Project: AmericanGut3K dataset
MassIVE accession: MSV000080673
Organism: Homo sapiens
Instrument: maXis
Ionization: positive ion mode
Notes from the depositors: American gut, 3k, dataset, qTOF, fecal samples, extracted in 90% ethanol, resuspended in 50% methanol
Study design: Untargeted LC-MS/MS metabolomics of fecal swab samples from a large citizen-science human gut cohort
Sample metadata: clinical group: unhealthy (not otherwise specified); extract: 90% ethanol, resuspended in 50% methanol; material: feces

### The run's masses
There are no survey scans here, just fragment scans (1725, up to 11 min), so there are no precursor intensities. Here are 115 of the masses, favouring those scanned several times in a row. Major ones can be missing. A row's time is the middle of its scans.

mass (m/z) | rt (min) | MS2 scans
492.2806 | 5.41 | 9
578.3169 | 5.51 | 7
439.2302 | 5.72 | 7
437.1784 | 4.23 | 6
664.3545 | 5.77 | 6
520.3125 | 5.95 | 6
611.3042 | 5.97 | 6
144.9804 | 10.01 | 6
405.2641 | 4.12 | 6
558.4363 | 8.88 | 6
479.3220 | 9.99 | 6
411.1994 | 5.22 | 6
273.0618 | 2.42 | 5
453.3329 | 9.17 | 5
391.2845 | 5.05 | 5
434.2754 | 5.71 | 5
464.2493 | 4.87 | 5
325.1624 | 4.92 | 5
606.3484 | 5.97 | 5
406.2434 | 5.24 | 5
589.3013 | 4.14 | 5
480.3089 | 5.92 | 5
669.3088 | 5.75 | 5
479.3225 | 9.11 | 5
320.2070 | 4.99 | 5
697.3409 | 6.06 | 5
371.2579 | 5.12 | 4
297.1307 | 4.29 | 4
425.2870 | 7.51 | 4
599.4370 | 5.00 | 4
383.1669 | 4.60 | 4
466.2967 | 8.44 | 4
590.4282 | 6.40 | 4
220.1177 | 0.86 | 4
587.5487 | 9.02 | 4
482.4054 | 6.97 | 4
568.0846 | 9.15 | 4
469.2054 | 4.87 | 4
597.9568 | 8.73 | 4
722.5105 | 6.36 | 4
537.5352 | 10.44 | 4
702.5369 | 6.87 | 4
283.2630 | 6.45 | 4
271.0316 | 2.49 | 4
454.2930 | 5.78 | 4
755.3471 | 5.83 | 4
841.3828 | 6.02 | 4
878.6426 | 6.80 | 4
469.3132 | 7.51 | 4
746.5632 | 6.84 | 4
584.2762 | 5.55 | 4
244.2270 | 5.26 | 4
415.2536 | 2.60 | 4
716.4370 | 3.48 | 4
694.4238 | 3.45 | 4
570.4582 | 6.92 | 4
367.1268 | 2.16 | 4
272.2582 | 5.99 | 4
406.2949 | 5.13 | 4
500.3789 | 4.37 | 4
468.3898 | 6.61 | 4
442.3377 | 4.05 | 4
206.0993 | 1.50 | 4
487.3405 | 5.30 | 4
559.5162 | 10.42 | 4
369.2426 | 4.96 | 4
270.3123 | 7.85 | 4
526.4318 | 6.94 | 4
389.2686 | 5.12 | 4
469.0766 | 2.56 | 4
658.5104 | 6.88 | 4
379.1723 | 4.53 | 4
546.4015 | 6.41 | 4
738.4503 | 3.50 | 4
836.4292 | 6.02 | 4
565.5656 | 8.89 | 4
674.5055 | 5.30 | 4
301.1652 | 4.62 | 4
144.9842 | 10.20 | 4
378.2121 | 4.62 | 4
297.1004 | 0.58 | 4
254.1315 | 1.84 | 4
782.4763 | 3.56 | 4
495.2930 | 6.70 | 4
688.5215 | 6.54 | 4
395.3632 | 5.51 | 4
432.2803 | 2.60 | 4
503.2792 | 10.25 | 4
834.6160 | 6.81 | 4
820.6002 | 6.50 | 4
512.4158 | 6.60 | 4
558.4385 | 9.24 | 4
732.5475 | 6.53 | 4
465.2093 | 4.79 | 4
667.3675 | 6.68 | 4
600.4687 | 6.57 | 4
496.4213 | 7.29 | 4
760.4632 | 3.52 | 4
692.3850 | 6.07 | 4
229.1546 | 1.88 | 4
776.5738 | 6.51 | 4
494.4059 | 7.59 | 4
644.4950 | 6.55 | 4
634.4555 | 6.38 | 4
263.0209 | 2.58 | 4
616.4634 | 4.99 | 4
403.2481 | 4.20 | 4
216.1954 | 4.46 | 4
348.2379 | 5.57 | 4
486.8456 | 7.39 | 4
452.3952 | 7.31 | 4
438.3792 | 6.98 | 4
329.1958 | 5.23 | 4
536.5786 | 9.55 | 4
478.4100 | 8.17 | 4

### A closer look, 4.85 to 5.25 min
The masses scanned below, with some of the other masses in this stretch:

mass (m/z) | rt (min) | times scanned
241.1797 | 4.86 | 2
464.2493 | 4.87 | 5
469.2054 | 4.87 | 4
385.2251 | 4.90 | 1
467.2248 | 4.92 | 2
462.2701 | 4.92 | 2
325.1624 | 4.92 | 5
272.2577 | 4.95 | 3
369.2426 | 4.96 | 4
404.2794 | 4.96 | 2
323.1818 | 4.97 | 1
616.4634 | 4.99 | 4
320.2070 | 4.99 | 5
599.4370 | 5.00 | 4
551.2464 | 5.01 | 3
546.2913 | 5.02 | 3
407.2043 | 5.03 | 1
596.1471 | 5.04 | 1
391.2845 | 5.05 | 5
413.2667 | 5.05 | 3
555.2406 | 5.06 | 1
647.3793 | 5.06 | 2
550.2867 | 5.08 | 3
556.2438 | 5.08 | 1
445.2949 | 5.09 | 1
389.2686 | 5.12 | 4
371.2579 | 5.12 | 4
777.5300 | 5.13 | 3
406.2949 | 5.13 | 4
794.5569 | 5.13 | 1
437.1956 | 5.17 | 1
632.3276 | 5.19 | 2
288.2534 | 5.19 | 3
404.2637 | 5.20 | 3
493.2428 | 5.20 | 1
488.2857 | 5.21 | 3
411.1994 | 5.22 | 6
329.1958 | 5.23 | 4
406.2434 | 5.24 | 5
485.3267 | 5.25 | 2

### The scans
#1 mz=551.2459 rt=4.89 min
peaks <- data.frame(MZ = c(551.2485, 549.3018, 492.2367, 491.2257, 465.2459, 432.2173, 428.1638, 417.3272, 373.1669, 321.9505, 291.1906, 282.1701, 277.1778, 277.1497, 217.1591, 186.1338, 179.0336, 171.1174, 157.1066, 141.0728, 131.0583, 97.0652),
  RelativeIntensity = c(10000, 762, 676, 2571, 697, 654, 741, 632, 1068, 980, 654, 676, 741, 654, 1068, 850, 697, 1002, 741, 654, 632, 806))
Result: Best ion formula, uncertain: C26H40NaO11+.

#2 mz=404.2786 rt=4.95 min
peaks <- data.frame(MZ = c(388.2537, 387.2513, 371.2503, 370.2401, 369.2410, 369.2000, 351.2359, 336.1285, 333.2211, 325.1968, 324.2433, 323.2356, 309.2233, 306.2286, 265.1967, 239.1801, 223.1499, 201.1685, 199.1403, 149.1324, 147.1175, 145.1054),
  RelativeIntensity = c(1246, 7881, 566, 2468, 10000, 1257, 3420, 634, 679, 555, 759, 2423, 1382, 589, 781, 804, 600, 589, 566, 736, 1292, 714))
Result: Likely formula C24H34O4 ([M+NH4]+, ion C24H38NO4+). Likely class: Steroids and steroid derivatives.
Chance of each structure for C24H34O4 [M+NH4]+:
Bufalin, CC12CCC(O)CC1CCC1C2CCC2(C)C(c3ccc(=O)oc3)CCC12O, p=10%
1,7-Dioxo-5beta-chol-2-en-24-oic acid, CC(CCC(=O)O)C1CCC2C3C(=O)CC4CC=CC(=O)C4(C)C3CCC12C, p=6%
not listed, p=84%
Peak formulas, by exact mass:
387.2513: C24H35O4+
369.2410: C24H33O3+
333.2211: C24H29O+
323.2356: C23H31O+
239.1801: C18H23+
149.1324: C11H17+
147.1175: C11H15+

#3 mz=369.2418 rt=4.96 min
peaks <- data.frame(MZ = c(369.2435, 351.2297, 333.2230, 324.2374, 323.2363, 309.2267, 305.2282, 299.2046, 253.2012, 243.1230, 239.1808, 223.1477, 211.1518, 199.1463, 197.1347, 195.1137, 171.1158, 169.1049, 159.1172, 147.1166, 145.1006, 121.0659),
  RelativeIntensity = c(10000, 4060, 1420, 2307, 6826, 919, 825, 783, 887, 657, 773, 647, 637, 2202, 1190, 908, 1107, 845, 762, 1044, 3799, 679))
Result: Comes out with scan 2, and the two masses fit one molecule, C24H34O4, as [M+NH4]+ there and [M+H-H2O]+ here. That would make the ion C24H33O3+.
Peak formulas, by exact mass:
369.2435: precursor
351.2297: C24H31O2+
323.2363: C23H31O+
223.1477: C17H19+
171.1158: C13H15+
159.1172: C12H15+
147.1166: C11H15+
145.1006: C11H13+

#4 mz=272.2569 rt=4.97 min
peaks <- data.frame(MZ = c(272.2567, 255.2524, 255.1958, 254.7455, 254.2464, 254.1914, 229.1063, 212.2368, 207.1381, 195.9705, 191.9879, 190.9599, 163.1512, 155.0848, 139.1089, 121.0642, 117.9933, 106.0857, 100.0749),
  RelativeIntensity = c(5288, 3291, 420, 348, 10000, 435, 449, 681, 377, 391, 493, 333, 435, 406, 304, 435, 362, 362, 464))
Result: The ion is C16H34NO2+. This scan alone may not settle the call.
Chance of each structure for C16H33NO2 [M+H]+:
3-dehydrohexadecasphinganine, CCCCCCCCCCCCCC(=O)C(N)CO, p=18%
not listed, p=82%
Peak formulas, by exact mass:
272.2567: precursor
254.2464: C16H32NO+
212.2368: C14H30N+
100.0749: C5H10NO+

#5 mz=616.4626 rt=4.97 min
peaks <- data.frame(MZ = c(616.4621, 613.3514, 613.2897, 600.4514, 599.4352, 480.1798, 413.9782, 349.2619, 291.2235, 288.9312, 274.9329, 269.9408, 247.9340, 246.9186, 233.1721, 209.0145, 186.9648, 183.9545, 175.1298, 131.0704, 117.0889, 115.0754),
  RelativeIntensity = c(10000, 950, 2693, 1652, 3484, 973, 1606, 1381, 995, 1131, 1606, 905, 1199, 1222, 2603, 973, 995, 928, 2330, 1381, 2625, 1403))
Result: The ion is C30H66NO11+. This scan alone may not settle the call.

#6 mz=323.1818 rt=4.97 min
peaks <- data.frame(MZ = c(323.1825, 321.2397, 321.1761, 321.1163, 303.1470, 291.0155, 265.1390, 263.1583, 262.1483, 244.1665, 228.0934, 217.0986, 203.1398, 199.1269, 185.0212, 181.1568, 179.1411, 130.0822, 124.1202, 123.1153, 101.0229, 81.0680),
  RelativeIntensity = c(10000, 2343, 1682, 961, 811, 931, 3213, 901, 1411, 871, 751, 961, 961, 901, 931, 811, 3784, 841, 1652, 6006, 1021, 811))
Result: Best ion formula, uncertain: C16H28NaO5+. This scan alone may not settle the call.

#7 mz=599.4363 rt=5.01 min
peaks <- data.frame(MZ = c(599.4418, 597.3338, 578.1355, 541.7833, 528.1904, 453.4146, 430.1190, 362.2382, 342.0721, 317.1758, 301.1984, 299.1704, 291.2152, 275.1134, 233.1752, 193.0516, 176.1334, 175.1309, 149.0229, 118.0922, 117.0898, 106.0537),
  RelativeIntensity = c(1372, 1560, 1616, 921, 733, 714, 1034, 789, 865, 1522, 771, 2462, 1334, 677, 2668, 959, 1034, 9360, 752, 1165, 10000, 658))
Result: [M+H]+ of C30H62O11; best candidate, uncertain: PPG (10), CC(O)COC(C)COC(C)COC(C)COC(C)COC(C)COC(C)COC(C)COC(C)COC(C)CO. Likely class: Organooxygen compounds.
Chance of each structure for C30H62O11 [M+H]+:
PPG (10), CC(O)COC(C)COC(C)COC(C)COC(C)COC(C)COC(C)COC(C)COC(C)COC(C)CO, p=52%
CC(O)COC(C)COC(C)COC(C)COC(C)COCC(C)OCC(C)OCC(C)OCC(C)OCC(C)O, p=20%
not listed, p=28%
Peak formulas, by exact mass:
599.4418: precursor
317.1758: C19H25O4+
301.1984: C16H29O5+
299.1704: C12H27O8+
291.2152: C15H31O5+
275.1134: C12H19O7+
233.1752: C12H25O4+
149.0229: C8H5O3+
117.0898: C6H13O2+

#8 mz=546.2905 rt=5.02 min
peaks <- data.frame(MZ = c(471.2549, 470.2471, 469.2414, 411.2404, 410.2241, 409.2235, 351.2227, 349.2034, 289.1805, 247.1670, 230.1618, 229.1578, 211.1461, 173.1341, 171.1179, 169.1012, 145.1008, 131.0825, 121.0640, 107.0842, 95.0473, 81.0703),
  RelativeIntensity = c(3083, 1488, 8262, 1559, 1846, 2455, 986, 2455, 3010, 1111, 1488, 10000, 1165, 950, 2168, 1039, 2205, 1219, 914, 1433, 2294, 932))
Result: The ion is C26H44NO11+.
Peak formulas, by exact mass:
471.2549: C24H39O9+
469.2414: C24H37O9+
411.2404: C25H33NO4+•
349.2034: C23H27NO2+•
289.1805: C18H25O3+
229.1578: C16H21O+
169.1012: C13H13+
145.1008: C11H13+
121.0640: C8H9O+
81.0703: C6H9+

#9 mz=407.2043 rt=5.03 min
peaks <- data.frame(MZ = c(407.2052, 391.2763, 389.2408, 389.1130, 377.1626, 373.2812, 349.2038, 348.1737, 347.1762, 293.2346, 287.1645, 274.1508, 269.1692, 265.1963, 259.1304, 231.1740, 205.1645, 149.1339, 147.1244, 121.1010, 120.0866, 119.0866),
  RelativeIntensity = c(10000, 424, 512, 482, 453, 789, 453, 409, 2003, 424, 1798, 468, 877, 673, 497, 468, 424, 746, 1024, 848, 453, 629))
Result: Best ion formula, uncertain: C20H32NaO7+.

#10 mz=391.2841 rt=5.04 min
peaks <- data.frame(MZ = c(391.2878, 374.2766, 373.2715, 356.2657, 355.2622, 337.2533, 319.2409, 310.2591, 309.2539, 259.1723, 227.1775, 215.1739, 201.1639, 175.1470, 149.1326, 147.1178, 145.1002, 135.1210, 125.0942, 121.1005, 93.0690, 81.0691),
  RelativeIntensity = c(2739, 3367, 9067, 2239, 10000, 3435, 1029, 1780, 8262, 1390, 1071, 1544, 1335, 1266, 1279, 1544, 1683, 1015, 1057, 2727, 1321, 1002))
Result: [M+H]+ of C24H38O4; best candidate, uncertain: 12-Ketolithocholic acid, CC(CCC(=O)O)C1CCC2C3CCC4CC(O)CCC4(C)C3CC(=O)C12C. Likely class: Steroids and steroid derivatives.
Chance of each structure for C24H38O4 [M+H]+:
12-Ketolithocholic acid, CC(CCC(=O)O)C1CCC2C3CCC4CC(O)CCC4(C)C3CC(=O)C12C, p=57%
CC(CCC(=O)O)C1CCC2C3CCC4CCCCC4(C)C3C(=O)C(O)C12C, p=7%
3beta-Hydroxy-11-oxo-5beta-cholan-24-oic Acid, CC(CCC(=O)O)C1CCC2C3CCC4CC(O)CCC4(C)C3C(=O)CC12C, p=4%
3a,7k-chenodeoxy-cholic-acid, CC(CCC(=O)O)C1CCC2C3C(=O)CC4CC(O)CCC4(C)C3CCC12C, p=4%
7beta-Hydroxy-12-oxo-5beta-cholan-24-oic Acid, CC(CCC(=O)O)C1CCC2C3C(O)CC4CCCCC4(C)C3CC(=O)C12C, p=4%
not listed, p=24%
Peak formulas, by exact mass:
391.2878: precursor
373.2715: C24H37O3+
355.2622: C24H35O2+
337.2533: C24H33O+
319.2409: C24H31+
227.1775: C17H23+
201.1639: C15H21+
175.1470: C13H19+
149.1326: C11H17+
145.1002: C11H13+
121.1005: C9H13+
93.0690: C7H9+
81.0691: C6H9+

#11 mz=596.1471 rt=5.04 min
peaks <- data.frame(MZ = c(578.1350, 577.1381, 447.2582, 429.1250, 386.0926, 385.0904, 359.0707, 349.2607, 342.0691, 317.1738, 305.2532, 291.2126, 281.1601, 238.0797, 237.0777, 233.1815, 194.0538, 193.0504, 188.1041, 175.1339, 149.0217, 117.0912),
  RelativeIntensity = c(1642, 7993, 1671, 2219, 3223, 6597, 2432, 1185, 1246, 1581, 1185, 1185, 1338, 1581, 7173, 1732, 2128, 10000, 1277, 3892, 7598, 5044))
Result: Best ion formula, uncertain: C30H27O13+. The selected precursor is its M+1 isotope peak.

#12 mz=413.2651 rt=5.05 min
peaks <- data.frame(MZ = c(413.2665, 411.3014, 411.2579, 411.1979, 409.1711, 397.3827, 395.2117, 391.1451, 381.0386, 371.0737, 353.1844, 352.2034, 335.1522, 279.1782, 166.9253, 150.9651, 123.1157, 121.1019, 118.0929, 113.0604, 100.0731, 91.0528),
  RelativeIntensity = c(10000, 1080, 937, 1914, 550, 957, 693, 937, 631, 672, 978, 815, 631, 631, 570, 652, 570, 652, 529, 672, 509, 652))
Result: Appears at about the same time as scan 10, and the two masses fit one molecule, C24H38O4, as [M+H]+ there and [M+Na]+ here. The ion is then C24H38NaO4+.

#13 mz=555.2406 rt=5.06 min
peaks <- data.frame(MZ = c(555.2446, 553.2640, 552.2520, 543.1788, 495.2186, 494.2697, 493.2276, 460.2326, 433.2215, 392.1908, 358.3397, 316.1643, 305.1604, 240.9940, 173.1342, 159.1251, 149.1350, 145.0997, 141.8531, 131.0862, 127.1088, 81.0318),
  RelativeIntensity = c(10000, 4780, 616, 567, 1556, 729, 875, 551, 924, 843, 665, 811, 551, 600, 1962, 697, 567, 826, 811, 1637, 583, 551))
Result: Neutral losses: C2H4O2 to 495.2186. Low-mass fragments fit 131.0862 C10H11+.

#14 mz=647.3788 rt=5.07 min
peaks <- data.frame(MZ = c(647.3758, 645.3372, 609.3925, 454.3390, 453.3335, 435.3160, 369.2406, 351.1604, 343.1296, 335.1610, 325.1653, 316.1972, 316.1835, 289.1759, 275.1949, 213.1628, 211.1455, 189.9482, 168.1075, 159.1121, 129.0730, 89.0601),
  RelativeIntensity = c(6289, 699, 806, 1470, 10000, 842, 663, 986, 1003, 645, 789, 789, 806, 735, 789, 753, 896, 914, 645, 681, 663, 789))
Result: Best ion formula, uncertain: C36H55O10+.
Chance of each structure for C36H54O10 [M+H]+:
CC1(C(=O)O)CCC2(C)CCC3(C)C(=CC(=O)C4C5(C)CCC(OC6OC(C(=O)O)C(O)C(O)C6O)C(C)(C)C5CCC43C)C2C1, p=18%
CC1(C)CCC2(C(=O)O)CCC3(C)C(=CCC4C5(C)CCC(OC6OC(C(=O)O)C(O)C(O)C6O)C(C)(C=O)C5CCC43C)C2C1, p=8%
CC1(C)CCC2(C(=O)O)CCC3(C)C(=CCC4C5(C)CCC(OC6OC7C(O)C(=O)OC7C6O)C(C)(CO)C5CCC43C)C2C1O, p=4%
not listed, p=70%
Peak formulas, by exact mass:
647.3758: precursor
453.3335: C30H45O3+
369.2406: C24H33O3+
351.1604: C22H23O4+
325.1653: C17H25O6+
213.1628: C16H21+

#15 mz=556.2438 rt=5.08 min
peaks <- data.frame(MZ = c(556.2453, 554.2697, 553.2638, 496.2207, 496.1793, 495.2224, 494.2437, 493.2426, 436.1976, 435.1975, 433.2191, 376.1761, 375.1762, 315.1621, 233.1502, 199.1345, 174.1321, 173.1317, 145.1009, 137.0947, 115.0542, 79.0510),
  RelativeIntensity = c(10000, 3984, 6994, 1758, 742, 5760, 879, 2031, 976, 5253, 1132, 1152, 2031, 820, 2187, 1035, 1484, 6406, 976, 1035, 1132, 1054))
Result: Neutral losses: C2H4O2 to 496.2207. Low-mass fragments fit 173.1317 C13H17+, 145.1009 C11H13+, 115.0542 C9H7+.

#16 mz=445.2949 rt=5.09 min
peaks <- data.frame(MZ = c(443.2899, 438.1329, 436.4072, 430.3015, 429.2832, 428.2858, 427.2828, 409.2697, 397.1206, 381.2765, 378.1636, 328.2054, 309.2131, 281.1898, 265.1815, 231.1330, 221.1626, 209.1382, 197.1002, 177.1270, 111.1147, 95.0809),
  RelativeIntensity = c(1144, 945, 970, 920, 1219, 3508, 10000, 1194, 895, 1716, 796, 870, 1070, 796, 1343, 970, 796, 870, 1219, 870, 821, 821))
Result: Best ion formula, uncertain: C27H41O5+.
Peak formulas, by exact mass:
427.2828: C27H39O4+
381.2765: C26H37O2+
281.1898: C20H25O+
209.1382: C9H21O5+
177.1270: C12H17O+

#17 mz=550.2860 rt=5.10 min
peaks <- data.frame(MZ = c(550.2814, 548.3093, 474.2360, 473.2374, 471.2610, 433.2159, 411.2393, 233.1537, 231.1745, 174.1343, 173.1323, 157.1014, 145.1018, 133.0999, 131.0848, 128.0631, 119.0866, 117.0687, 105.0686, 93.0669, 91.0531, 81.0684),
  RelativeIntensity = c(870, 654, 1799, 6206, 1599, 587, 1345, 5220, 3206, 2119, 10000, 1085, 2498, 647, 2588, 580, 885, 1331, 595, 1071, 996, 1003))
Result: Best ion formula, uncertain: C25H44NO12+. This scan alone may not settle the call.
Peak formulas, by exact mass:
550.2814: precursor
473.2374: C23H37O10+
411.2393: C22H35O7+
233.1537: C15H21O2+
231.1745: C16H23O+
173.1323: C13H17+
157.1014: C12H13+
145.1018: C11H13+
133.0999: C10H13+
131.0848: C10H11+
117.0687: C9H9+
91.0531: C7H7+

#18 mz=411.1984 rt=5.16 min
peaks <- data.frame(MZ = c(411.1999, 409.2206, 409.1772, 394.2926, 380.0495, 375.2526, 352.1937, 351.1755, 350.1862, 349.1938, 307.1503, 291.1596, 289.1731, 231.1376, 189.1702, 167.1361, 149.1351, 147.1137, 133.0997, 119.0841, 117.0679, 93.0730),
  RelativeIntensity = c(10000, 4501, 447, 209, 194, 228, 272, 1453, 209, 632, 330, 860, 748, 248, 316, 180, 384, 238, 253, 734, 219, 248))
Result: The ion is C19H32NaO8+. This scan alone may not settle the call.

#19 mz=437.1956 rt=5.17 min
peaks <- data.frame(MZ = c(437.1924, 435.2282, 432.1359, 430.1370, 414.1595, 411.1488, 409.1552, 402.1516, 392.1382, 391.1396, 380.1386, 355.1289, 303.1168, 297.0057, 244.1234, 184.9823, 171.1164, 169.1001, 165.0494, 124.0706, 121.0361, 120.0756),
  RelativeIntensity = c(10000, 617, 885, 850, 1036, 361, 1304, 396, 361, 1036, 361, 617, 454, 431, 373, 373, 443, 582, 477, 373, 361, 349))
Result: Best ion formula, uncertain: C24H30NaO6+. This scan alone may not settle the call.

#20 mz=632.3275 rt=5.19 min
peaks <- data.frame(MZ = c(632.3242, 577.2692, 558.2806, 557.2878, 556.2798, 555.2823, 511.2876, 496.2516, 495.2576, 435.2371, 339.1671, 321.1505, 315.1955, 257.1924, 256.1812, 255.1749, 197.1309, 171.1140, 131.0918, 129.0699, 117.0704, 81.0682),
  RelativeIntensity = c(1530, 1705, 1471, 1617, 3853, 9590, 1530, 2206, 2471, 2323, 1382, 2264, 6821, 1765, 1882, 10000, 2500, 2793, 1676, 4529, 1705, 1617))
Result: Best ion formula, uncertain: C30H50NO13+.
Peak formulas, by exact mass:
632.3242: precursor
577.2692: C26H43NO13+•
555.2823: C28H43O11+
511.2876: C27H43O9+
496.2516: C25H38NO9+
495.2576: C26H39O9+
435.2371: C24H35O7+
339.1671: C17H25NO6+•
321.1505: C24H19N+•
315.1955: C20H27O3+
256.1812: C18H24O+•
255.1749: C18H23O+
197.1309: C15H17+
129.0699: C10H9+
117.0704: C9H9+

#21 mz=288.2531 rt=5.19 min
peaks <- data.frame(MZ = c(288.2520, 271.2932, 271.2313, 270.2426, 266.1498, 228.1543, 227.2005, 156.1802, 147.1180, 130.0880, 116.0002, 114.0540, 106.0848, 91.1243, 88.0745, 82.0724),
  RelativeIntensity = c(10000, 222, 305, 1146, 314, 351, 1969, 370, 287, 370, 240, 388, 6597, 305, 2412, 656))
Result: The ion is C16H34NO3+. This scan alone may not settle the call.

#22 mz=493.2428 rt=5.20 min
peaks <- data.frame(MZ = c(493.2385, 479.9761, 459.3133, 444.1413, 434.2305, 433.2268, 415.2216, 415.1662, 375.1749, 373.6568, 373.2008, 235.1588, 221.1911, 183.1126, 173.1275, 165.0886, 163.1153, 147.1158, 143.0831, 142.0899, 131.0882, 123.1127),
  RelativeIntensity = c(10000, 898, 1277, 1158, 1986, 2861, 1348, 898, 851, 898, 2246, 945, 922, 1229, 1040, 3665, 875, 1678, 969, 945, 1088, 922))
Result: Best ion formula, uncertain: C24H38NaO9+. This scan alone may not settle the call.

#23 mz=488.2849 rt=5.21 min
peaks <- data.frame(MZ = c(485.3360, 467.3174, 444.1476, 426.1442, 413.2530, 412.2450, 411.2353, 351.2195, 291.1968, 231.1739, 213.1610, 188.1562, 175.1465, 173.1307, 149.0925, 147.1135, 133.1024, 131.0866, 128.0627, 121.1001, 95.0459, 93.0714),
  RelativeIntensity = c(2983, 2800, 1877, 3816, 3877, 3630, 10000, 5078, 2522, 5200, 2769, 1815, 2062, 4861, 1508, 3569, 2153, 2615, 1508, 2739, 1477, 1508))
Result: Best ion formula, uncertain: C24H42NO9+. This scan alone may not settle the call.

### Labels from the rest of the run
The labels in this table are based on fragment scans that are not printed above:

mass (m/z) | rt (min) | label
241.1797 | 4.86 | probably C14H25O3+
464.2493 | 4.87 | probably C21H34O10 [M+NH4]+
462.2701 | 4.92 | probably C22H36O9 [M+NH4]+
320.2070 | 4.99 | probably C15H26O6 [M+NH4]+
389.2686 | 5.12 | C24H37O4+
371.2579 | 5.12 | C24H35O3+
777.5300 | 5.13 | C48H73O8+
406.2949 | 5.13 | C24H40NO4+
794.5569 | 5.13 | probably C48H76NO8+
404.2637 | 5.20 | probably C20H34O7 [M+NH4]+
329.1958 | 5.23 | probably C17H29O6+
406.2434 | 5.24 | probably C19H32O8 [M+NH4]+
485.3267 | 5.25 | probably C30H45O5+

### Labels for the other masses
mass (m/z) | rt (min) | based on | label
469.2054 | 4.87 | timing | probably [M+Na]+ of the molecule that gives 464.2493 (C21H34O10)
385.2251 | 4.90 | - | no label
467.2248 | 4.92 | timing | probably [M+Na]+ of the molecule that gives 462.2701 (C22H36O9)
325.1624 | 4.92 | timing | probably [M+Na]+ of the molecule that gives 320.2070 (C15H26O6)
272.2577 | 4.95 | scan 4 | probably C16H34NO2+
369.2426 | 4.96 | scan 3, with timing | probably [M+H-H2O]+ of the molecule that gives 404.2794 (C24H34O4)
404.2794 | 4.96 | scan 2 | probably C24H34O4 [M+NH4]+
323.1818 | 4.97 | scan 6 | tentatively C16H28NaO5+
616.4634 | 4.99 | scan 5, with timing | probably [M+NH4]+ of the molecule that gives 599.4370 (tentatively PPG (10)), usually a lab contaminant
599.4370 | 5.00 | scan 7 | tentatively PPG (10), C30H62O11 [M+H]+, usually a lab contaminant
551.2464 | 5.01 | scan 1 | tentatively C26H40NaO11+
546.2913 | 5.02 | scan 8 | C26H44NO11+
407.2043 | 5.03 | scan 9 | tentatively C20H32NaO7+
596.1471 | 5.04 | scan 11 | perhaps an isotope peak of C30H27O13+
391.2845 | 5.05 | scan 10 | tentatively 12-Ketolithocholic acid, C24H38O4 [M+H]+
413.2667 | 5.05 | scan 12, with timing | probably [M+Na]+ of the molecule that gives 391.2845 (tentatively 12-Ketolithocholic acid)
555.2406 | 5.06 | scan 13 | no label
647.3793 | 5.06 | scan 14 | tentatively C36H55O10+
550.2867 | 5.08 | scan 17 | tentatively C25H44NO12+
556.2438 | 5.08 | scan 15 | no label
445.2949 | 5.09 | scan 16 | tentatively C27H41O5+
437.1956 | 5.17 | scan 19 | tentatively C24H30NaO6+
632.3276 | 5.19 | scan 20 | tentatively C30H50NO13+
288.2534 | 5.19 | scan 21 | probably C16H34NO3+
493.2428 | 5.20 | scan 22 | tentatively C24H38NaO9+
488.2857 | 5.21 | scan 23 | tentatively C24H42NO9+
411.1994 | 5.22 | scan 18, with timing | probably [M+Na]+ of the molecule that gives 406.2434 (C19H32O8)

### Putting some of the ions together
- At 4.87 min, 2 masses probably come from one molecule, C21H34O10: 464.2493 [M+NH4]+ and 469.2054 [M+Na]+.
- At 4.92 min, 2 masses probably come from one molecule, C22H36O9: 462.2701 [M+NH4]+ and 467.2248 [M+Na]+.
- At 4.96 min, 2 masses probably come from one molecule, C24H34O4: 404.2794 [M+NH4]+ and 369.2426 [M+H-H2O]+.
- At 4.99 min, 2 masses probably come from one molecule, C15H26O6: 320.2070 [M+NH4]+ and 325.1624 [M+Na]+.
- At 5.00 min, 2 masses probably come from one molecule, tentatively PPG (10) (C30H62O11), usually a lab contaminant: 599.4370 [M+H]+ and 616.4634 [M+NH4]+.
- At 5.05 min, 2 masses probably come from one molecule, tentatively 12-Ketolithocholic acid (C24H38O4): 391.2845 [M+H]+ and 413.2667 [M+Na]+.
- At 5.24 min, 2 masses probably come from one molecule, C19H32O8: 406.2434 [M+NH4]+ and 411.1994 [M+Na]+.